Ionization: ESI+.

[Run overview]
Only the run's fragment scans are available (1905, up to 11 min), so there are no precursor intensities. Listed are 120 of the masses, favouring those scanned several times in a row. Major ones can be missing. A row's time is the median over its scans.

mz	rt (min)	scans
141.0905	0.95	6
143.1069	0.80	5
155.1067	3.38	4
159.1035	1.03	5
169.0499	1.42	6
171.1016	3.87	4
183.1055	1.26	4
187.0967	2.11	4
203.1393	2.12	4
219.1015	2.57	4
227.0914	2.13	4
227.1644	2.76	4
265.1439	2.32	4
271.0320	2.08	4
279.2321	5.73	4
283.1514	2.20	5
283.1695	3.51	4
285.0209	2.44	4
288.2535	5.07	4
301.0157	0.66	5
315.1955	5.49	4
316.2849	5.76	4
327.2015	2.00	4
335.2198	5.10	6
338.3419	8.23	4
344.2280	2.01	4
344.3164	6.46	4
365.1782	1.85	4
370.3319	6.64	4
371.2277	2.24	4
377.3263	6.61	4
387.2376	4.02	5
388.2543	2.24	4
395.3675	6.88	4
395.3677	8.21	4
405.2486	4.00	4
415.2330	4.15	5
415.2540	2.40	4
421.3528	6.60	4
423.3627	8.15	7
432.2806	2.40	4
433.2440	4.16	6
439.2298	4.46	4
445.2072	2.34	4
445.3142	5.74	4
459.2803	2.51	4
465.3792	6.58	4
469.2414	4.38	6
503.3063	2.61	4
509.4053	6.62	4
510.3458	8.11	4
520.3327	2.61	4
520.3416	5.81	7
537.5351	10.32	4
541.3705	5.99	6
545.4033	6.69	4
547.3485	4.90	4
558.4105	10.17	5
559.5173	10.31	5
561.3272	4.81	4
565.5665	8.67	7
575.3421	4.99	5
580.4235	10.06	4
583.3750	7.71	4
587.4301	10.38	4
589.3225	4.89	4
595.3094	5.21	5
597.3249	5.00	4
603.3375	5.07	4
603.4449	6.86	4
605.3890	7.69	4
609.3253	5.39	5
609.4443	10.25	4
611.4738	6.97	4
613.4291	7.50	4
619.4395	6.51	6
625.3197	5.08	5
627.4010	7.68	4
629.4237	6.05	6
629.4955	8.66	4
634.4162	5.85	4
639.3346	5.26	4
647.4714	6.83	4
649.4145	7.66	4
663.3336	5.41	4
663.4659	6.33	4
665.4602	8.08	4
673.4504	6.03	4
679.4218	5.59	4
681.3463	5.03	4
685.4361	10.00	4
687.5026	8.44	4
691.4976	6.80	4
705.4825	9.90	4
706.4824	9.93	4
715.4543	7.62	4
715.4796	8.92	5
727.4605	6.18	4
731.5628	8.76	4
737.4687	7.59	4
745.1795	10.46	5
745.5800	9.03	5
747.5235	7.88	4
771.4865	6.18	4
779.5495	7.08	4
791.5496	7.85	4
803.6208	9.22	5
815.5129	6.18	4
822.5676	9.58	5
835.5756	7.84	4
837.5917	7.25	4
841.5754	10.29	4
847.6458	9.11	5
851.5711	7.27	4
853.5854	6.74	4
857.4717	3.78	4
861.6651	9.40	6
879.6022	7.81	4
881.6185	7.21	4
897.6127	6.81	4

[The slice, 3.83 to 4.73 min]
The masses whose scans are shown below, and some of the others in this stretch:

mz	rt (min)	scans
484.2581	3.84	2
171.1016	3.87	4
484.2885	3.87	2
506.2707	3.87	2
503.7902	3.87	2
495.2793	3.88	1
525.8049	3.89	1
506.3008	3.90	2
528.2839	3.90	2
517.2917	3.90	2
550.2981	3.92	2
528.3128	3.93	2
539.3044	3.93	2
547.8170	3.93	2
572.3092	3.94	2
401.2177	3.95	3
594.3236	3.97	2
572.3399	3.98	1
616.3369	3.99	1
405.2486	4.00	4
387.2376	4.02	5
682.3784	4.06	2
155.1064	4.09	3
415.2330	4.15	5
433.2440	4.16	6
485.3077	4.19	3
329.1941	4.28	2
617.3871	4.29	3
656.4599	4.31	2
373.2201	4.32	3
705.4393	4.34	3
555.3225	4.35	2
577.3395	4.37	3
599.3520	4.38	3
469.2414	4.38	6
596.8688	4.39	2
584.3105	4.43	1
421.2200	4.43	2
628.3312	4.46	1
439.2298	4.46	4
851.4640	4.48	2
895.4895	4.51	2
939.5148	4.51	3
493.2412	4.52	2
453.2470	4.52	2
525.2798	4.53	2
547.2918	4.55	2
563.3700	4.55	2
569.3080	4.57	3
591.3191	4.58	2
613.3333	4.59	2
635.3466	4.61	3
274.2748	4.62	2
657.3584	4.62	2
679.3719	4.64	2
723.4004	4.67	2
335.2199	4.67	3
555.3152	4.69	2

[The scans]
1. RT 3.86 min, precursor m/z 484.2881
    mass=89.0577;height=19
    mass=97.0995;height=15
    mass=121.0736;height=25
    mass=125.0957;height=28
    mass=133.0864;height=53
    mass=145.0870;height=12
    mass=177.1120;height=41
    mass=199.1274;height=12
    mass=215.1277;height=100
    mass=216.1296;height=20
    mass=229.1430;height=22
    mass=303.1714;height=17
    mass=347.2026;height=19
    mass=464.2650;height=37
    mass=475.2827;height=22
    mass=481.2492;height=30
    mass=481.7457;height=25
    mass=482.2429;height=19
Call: Ion formula probably C25H42NO8+. A better scan would help confirm this. (p = 0.77).
Fragment ions:
  125.0957 C8H13O+
  133.0864 C6H13O3+
  177.1120 C8H17O4+
  215.1277 C11H19O4+
  229.1430 C12H21O4+

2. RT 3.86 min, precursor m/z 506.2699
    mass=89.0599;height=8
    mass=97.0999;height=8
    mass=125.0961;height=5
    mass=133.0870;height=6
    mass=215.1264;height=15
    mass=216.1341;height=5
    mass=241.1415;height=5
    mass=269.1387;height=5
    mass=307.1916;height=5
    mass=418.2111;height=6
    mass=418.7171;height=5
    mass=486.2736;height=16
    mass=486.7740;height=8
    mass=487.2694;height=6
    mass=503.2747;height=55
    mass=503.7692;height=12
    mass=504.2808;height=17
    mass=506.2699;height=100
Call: By mass alone: 125.0961 C8H13O+, 89.0599 C4H9O2+. Commonly read as 89.0599 (polyethylene glycol unit), though other structures fit.

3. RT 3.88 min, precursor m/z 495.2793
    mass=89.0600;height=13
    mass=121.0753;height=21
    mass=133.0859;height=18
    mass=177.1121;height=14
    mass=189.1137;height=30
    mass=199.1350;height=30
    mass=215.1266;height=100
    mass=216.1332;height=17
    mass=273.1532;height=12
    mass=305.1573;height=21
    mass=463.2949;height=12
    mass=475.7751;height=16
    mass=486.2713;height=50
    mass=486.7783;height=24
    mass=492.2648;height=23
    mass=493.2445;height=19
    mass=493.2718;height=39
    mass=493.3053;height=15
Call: Ion formula probably C23H43O11+. A better scan would help confirm this. Much of the strong signal is not assigned to this ion.

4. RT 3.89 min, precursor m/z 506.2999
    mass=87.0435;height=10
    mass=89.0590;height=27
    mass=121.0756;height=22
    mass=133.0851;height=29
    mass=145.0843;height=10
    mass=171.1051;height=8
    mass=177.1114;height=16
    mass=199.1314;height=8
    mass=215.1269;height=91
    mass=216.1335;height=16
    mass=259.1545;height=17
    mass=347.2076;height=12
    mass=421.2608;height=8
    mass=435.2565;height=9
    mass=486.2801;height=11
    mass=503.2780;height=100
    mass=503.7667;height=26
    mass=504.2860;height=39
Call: By mass alone: 121.0756 C7H9N2+, 89.0590 C4H9O2+, 87.0435 C4H7O2+. Commonly read as 89.0590 (polyethylene glycol unit), though other structures fit.

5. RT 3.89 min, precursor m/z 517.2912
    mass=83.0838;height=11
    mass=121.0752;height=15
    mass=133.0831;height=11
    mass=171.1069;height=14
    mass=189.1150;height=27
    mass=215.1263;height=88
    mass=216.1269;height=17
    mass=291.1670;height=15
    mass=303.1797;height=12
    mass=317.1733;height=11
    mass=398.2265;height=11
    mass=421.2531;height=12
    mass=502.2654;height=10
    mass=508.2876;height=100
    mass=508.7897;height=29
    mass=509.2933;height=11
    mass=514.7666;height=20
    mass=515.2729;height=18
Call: By mass alone: 121.0752 C7H9N2+.

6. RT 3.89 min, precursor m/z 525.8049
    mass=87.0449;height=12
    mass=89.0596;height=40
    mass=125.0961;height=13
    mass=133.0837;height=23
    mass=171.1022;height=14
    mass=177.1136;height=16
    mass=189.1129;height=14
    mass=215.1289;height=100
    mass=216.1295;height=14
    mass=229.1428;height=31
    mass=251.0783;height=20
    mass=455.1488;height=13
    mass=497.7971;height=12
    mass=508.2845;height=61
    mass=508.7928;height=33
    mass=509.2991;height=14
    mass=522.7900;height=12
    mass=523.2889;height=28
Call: By mass alone: 125.0961 C8H13O+, 89.0596 C4H9O2+. Commonly read as 89.0596 (polyethylene glycol unit), though other structures fit.

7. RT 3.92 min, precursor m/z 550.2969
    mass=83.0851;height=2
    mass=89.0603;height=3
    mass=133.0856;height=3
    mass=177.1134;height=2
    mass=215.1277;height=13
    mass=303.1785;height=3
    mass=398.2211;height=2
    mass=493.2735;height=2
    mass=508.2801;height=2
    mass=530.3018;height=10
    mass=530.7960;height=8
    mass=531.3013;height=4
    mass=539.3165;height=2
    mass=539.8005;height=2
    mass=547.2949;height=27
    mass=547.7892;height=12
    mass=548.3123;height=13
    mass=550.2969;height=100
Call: By mass alone: 133.0856 C6H13O3+, 89.0603 C4H9O2+, 83.0851 C6H11+.

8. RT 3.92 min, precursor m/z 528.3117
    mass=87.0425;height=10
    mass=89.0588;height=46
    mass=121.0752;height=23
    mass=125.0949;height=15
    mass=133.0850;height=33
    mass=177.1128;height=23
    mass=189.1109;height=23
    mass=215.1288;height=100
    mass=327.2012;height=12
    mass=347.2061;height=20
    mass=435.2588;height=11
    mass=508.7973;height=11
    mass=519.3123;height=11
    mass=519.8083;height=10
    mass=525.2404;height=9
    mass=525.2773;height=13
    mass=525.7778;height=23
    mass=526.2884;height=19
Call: By mass alone: 121.0752 C7H9N2+.

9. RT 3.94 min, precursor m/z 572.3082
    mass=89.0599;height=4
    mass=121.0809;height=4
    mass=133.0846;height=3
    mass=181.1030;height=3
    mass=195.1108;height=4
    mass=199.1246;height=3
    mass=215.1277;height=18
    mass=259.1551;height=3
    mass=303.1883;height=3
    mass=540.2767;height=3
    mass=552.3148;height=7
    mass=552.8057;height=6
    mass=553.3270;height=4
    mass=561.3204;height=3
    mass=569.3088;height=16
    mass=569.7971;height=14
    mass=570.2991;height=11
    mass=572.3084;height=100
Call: By mass alone: 89.0599 C4H9O2+. Commonly read as 89.0599 (polyethylene glycol unit), though other structures fit.

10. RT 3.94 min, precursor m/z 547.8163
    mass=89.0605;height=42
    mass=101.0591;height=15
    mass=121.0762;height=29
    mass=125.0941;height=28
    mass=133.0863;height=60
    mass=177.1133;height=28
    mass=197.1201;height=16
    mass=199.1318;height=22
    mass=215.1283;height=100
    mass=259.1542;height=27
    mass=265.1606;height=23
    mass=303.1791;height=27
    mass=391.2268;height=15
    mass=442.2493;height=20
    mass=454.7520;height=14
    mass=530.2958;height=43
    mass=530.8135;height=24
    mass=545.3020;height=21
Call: By mass alone: 133.0863 C6H13O3+, 121.0762 C7H9N2+. Commonly read as 133.0863 (polyethylene glycol unit), though other structures fit.

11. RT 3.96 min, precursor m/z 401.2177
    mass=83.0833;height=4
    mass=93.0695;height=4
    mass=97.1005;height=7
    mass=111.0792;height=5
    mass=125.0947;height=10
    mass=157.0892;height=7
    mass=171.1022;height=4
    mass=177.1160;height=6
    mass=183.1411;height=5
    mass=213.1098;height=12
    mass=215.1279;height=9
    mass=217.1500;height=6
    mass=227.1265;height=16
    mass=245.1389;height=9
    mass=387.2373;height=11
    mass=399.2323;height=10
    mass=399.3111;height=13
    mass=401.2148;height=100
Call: Ion formula probably C20H33O8+. A better scan would help confirm this.

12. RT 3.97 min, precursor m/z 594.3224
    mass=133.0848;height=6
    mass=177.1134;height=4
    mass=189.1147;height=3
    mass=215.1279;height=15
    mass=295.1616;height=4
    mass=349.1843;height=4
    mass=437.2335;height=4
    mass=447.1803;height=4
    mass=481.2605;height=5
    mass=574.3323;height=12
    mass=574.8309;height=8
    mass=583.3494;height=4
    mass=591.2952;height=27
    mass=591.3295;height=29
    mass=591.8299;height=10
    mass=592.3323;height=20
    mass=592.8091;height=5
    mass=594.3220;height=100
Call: Ion formula probably C24H49N3NaO12+. This ion alone may not settle the call.

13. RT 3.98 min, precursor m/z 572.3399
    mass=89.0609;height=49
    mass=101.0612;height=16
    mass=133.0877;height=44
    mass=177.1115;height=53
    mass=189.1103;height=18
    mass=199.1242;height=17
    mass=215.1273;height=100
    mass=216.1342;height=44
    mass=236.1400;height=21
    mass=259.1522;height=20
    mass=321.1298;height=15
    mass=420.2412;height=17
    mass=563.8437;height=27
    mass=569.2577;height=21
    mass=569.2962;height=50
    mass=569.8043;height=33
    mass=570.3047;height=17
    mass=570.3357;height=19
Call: Ion formula probably C24H50N3O12+. A better scan would help confirm this.

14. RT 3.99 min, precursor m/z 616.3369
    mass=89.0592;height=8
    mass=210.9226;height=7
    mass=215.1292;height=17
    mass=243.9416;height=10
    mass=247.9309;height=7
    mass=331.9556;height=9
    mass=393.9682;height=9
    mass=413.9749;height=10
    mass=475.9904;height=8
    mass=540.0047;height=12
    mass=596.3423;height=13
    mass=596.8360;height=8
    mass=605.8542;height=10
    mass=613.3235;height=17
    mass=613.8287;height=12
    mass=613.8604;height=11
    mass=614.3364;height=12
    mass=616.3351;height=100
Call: By mass alone: 89.0592 C4H9O2+. Commonly read as 89.0592 (polyethylene glycol unit), though other structures fit.

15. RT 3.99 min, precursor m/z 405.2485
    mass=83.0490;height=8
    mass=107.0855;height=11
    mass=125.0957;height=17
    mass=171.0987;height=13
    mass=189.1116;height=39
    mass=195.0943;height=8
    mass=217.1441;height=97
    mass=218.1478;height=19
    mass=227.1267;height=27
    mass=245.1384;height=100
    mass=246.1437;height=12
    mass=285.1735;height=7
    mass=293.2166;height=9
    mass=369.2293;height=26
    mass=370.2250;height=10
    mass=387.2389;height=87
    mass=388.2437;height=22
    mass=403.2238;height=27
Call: Ion formula probably C20H37O8+. A better scan would help confirm this. (p = 0.79).
Fragment ions:
  83.0490 C5H7O+
  107.0855 C8H11+
  125.0957 C8H13O+
  189.1116 C9H17O4+
  217.1441 C11H21O4+
  227.1267 C12H19O4+
  245.1384 C12H21O5+

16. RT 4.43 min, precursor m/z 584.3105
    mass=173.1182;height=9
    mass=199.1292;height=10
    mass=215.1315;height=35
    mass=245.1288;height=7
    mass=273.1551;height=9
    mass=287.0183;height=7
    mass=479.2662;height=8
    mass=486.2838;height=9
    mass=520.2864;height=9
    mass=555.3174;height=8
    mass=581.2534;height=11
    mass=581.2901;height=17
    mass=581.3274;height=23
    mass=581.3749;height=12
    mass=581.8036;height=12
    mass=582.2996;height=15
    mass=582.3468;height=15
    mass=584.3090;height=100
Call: Not annotated.

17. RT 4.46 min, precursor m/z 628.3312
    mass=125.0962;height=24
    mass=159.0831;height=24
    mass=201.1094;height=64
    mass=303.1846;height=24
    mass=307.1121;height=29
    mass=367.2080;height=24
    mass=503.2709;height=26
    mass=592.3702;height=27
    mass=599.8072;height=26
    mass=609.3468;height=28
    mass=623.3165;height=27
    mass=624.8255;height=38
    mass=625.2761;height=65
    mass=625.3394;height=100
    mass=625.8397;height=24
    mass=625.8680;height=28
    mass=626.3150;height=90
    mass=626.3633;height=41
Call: By mass alone: 125.0962 C8H13O+.

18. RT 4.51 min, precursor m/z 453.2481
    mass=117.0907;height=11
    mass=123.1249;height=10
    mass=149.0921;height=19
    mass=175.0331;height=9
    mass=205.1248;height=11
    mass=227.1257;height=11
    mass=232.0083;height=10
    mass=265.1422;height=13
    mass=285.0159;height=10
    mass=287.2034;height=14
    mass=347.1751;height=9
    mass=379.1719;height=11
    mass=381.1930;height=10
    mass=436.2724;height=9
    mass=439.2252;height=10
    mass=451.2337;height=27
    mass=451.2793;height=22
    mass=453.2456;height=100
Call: Ion formula probably C24H37O8+. This ion alone may not settle the call.

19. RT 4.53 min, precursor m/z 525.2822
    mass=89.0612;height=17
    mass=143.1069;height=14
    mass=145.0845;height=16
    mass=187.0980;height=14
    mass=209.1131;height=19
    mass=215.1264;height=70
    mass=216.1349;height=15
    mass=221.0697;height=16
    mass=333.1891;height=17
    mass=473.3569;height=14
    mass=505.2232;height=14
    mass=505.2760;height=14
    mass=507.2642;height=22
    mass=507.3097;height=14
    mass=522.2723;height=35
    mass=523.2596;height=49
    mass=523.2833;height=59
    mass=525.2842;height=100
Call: Ion formula probably C29H42NaO7+.

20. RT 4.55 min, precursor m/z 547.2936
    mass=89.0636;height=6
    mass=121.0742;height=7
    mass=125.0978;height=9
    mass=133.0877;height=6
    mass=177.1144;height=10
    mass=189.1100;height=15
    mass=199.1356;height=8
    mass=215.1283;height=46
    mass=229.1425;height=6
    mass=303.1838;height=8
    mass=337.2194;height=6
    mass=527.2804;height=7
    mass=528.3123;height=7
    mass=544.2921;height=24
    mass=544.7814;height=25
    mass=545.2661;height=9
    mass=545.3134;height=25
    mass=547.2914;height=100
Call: Unassigned.

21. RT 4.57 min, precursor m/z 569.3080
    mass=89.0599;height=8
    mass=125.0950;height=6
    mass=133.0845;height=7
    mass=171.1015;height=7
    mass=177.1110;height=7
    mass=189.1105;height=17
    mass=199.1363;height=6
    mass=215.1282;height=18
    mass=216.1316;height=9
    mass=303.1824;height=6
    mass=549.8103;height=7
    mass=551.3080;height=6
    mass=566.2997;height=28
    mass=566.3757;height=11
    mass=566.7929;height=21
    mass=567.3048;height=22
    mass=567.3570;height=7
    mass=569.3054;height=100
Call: By mass alone: 171.1015 C9H15O3+, 89.0599 C4H9O2+. Commonly read as 89.0599 (polyethylene glycol unit), though other structures fit.

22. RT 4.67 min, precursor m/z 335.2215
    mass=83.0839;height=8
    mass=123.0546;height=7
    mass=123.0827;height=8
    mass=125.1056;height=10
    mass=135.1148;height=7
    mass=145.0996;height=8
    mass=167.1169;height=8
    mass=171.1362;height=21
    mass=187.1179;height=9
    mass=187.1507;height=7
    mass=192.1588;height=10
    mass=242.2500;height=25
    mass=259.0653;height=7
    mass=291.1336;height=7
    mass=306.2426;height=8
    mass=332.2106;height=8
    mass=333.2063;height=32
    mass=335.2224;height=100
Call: Ion formula probably C20H31O4+.

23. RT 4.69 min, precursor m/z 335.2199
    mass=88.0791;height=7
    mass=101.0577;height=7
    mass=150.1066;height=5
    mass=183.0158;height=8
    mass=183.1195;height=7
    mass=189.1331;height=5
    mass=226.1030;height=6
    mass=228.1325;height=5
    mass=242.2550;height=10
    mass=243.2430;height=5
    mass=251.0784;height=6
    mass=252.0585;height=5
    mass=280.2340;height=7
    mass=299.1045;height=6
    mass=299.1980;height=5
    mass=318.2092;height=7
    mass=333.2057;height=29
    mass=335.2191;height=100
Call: Ion formula probably C18H32NaO4+. A better scan would help confirm this.

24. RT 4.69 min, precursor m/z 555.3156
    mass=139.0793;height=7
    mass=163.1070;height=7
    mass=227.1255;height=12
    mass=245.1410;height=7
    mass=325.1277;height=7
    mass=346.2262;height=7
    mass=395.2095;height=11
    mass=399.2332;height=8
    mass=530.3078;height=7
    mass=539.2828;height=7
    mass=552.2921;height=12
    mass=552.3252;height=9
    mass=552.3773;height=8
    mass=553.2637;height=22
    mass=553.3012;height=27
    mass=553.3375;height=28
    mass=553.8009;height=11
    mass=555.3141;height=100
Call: Ion formula probably C27H48NaO10+. This ion alone may not settle the call.

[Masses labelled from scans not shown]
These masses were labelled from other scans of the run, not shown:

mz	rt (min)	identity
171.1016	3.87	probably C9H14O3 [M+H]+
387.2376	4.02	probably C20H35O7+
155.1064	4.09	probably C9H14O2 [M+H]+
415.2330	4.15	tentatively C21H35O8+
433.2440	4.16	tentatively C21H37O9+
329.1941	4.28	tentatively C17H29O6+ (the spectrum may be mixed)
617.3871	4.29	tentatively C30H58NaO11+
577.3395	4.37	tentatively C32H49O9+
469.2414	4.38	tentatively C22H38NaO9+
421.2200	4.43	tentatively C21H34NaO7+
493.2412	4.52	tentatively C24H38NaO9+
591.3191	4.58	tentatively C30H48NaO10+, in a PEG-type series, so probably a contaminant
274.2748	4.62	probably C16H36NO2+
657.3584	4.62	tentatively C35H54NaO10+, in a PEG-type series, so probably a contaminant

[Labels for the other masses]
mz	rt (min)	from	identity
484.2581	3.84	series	likely a PEG-type polymer or detergent, one of a series with steps of C2H4O
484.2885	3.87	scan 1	tentatively C25H42NO8+, in a PEG-type series, so probably a contaminant
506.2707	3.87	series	likely a PEG-type polymer or detergent, one of a series with steps of C2H4O
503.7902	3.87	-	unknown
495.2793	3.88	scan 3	tentatively C23H43O11+ (the spectrum may be mixed)
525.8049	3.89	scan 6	unknown
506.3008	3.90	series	likely a PEG-type polymer or detergent, one of a series with steps of C2H4O
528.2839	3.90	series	likely a PEG-type polymer or detergent, one of a series with steps of C2H4O
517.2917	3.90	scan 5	unknown
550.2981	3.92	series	likely a PEG-type polymer or detergent, one of a series with steps of C2H4O
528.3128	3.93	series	likely a PEG-type polymer or detergent, one of a series with steps of C2H4O
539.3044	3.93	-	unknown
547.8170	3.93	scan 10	unknown
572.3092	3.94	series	likely a PEG-type polymer or detergent, one of a series with steps of C2H4O
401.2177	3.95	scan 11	tentatively C20H33O8+
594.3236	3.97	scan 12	tentatively C24H49N3NaO12+
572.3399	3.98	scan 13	tentatively C24H50N3O12+
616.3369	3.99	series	likely a PEG-type polymer or detergent, one of a series with steps of C2H4O
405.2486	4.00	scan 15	tentatively C20H37O8+
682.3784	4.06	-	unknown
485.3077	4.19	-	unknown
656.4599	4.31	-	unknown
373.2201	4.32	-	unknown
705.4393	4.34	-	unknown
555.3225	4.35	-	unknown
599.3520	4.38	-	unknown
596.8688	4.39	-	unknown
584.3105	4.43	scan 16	unknown
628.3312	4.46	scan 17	unknown
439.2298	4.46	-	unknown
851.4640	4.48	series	likely a PEG-type polymer or detergent, one of a series with steps of C2H4O
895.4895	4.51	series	likely a PEG-type polymer or detergent, one of a series with steps of C2H4O
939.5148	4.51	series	likely a PEG-type polymer or detergent, one of a series with steps of C2H4O
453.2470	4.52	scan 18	tentatively C24H37O8+
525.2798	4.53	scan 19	tentatively C29H42NaO7+, in a PEG-type series, so probably a contaminant
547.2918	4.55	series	likely a PEG-type polymer or detergent, one of a series with steps of C2H4O
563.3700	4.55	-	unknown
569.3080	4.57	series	likely a PEG-type polymer or detergent, one of a series with steps of C2H4O
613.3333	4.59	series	likely a PEG-type polymer or detergent, one of a series with steps of C2H4O
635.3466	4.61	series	likely a PEG-type polymer or detergent, one of a series with steps of C2H4O
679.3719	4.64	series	likely a PEG-type polymer or detergent, one of a series with steps of C2H4O
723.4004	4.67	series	likely a PEG-type polymer or detergent, one of a series with steps of C2H4O
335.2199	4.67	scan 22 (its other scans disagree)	tentatively C20H31O4+
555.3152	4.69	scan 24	tentatively C27H48NaO10+